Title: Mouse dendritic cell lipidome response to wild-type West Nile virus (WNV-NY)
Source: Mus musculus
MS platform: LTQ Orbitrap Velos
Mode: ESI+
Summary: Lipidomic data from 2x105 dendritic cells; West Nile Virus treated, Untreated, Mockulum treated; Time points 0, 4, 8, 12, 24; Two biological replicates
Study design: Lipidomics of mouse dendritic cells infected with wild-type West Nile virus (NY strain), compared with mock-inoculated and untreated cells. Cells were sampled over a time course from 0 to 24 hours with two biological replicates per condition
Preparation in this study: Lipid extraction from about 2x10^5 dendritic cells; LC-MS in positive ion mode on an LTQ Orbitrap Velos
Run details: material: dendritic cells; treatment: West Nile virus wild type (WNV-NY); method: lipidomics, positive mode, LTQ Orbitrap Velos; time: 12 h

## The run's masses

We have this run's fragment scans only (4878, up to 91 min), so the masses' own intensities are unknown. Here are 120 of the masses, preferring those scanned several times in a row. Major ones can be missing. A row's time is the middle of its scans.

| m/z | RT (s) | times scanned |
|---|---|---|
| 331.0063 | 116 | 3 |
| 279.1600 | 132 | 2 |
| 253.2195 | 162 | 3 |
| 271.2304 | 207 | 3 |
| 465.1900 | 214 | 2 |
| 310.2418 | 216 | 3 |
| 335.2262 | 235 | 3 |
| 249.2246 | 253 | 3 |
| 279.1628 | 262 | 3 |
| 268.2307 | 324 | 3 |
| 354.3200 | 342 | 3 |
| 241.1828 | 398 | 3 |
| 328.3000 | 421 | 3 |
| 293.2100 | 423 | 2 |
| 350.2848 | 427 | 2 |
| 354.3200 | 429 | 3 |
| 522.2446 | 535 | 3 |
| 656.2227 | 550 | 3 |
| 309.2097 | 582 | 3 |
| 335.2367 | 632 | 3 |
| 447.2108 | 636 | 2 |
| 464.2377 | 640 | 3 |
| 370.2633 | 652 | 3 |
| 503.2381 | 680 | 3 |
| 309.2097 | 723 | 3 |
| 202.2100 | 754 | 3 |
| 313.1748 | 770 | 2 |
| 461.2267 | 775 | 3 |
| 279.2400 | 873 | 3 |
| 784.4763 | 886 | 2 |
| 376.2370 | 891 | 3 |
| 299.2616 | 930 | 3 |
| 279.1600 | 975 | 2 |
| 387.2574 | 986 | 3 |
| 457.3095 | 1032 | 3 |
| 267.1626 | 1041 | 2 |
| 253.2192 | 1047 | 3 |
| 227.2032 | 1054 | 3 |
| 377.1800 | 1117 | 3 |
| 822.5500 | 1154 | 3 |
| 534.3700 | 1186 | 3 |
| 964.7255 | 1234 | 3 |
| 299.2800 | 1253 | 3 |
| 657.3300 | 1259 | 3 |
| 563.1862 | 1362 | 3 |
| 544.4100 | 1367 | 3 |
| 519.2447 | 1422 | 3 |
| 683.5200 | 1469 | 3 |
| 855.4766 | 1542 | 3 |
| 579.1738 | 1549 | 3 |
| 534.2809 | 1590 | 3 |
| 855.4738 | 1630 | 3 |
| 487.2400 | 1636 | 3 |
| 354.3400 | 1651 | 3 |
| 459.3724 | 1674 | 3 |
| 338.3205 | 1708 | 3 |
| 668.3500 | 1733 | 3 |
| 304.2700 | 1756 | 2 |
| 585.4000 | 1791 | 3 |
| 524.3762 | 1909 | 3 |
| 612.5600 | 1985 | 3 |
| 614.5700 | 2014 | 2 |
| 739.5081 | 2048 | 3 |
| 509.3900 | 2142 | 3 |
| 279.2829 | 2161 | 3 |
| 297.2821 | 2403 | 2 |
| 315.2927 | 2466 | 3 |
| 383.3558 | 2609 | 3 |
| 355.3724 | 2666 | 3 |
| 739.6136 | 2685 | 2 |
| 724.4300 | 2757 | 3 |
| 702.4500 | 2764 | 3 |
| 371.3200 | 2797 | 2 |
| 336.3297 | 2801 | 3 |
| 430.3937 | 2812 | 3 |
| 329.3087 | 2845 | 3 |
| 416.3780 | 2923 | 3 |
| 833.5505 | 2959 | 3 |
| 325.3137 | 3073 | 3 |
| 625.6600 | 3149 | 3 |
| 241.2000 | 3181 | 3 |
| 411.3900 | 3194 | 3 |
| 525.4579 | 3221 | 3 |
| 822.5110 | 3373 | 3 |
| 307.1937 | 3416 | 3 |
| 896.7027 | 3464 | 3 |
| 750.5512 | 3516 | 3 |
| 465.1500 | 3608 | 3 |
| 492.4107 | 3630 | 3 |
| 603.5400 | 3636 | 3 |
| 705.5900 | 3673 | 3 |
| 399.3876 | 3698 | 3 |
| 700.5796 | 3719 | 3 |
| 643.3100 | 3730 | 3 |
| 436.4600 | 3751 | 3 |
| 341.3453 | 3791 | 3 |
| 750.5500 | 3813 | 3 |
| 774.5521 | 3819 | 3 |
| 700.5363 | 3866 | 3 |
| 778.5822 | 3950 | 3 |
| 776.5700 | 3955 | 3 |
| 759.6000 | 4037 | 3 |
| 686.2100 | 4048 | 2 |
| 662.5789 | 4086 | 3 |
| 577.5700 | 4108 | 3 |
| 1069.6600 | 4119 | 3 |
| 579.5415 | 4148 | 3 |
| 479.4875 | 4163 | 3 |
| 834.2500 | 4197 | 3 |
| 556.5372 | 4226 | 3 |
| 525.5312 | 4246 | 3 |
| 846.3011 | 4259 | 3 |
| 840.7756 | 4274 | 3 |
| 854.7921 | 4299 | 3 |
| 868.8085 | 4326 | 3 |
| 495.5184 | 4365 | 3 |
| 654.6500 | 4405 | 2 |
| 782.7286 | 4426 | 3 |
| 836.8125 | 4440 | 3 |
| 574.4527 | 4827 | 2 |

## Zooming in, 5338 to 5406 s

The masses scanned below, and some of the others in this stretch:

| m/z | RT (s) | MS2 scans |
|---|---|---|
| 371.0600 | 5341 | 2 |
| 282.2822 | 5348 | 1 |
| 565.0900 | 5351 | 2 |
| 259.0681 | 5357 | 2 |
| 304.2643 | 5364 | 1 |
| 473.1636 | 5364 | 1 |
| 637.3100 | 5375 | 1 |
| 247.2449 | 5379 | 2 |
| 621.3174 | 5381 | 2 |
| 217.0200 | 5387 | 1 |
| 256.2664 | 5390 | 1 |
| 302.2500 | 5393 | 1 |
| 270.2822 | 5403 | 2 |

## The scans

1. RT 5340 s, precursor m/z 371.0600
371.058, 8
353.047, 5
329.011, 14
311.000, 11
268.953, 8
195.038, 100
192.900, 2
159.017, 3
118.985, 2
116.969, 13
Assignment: Candidate ion formulas, none certain: C10H15N2O13+, score 0.22. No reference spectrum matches.

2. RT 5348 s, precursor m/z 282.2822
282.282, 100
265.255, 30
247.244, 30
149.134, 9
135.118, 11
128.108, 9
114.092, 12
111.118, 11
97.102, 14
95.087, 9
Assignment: Precursor loses NH3 to 265.255, H2O + NH3 to 247.244. Fragments: 265.255 C18H33O+, 247.244 C18H31+, 97.102 C7H13+. A weak lead: FA 18:1 amide, C18H35NO, [M+H]+.

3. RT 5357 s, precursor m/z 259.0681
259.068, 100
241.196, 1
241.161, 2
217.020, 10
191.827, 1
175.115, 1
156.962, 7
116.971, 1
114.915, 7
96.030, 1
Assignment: Precursor loses C3H6 to 217.020. No formula scored well. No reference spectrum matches.

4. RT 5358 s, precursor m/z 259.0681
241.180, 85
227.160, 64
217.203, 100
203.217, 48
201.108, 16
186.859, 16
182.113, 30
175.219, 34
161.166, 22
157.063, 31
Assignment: No formula scored well. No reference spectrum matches.

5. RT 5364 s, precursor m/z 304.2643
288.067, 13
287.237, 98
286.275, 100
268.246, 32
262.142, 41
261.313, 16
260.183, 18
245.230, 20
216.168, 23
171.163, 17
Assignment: Precursor loses NH3 to 287.237, 2 H2O to 268.246. No formula scored well. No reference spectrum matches.

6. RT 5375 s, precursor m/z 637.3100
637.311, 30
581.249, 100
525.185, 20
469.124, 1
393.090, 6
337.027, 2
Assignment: Precursor loses C4H8 to 581.249. Candidate ion formulas, none certain: C29H49O15+, score 0.39. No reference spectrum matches.

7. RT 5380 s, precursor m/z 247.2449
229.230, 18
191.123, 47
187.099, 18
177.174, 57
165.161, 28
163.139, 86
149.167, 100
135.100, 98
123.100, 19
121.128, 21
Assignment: Ion formula C18H31+; adduct and structure open. A better scan would help confirm this. Much of the strong signal is not assigned to this ion.

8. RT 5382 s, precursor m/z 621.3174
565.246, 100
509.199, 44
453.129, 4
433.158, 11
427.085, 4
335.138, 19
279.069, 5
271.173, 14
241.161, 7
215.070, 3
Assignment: Ion formula C33H51O7P2+; adduct and structure open. A better scan would help confirm this.

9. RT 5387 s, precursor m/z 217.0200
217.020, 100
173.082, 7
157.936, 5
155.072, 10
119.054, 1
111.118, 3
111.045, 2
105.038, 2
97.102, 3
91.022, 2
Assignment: No formula scored well. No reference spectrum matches.

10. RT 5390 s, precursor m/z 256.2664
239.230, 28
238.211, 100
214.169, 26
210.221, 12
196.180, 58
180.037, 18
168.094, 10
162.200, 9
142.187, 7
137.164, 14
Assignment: Best ion formula, uncertain: C16H34NO+. A better scan would help confirm this. Much of the strong signal is not assigned to this ion.

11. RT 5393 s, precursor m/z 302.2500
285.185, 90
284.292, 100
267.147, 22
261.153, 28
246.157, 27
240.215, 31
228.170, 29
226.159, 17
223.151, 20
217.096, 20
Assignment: Best ion formula, uncertain: C18H33NNaO+. Another ion of the same compound would help confirm this. Much of the strong signal is not assigned to this ion.

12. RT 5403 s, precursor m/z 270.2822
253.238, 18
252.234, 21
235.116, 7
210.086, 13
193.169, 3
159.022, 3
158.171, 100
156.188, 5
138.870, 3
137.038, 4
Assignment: Best ion formula, uncertain: C17H36NO+. A better scan would help confirm this. Much of the strong signal is not assigned to this ion.

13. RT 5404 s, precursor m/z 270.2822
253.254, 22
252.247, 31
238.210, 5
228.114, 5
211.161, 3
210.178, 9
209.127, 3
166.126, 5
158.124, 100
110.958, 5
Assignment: Best ion formula, uncertain: C17H36NO+. A better scan would help confirm this. Much of the strong signal is not assigned to this ion.

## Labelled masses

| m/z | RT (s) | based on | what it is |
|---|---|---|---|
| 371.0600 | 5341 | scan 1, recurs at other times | unassigned (perhaps background, or a peak's tail) |
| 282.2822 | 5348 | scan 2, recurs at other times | tentatively FA 18:1 amide, C18H35NO [M+H]+, usually a lab contaminant (perhaps background, or a peak's tail) |
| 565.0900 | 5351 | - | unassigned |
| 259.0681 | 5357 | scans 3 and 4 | unassigned |
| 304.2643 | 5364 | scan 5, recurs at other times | unassigned (perhaps background, or a peak's tail) |
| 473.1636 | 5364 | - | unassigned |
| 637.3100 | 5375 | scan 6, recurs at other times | unassigned (perhaps background, or a peak's tail) |
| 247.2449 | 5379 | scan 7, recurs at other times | probably C18H31+ (the spectrum may be mixed) (perhaps background, or a peak's tail) |
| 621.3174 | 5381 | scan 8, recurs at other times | probably C33H51O7P2+ (perhaps background, or a peak's tail) |
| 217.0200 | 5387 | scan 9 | unassigned |
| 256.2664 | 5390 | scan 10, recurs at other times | tentatively C16H34NO+ (the spectrum may be mixed) (perhaps background, or a peak's tail) |
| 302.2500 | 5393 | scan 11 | tentatively C18H33NNaO+ (the spectrum may be mixed) |
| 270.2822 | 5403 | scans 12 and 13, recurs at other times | tentatively C17H36NO+ (the spectrum may be mixed) (perhaps background, or a peak's tail) |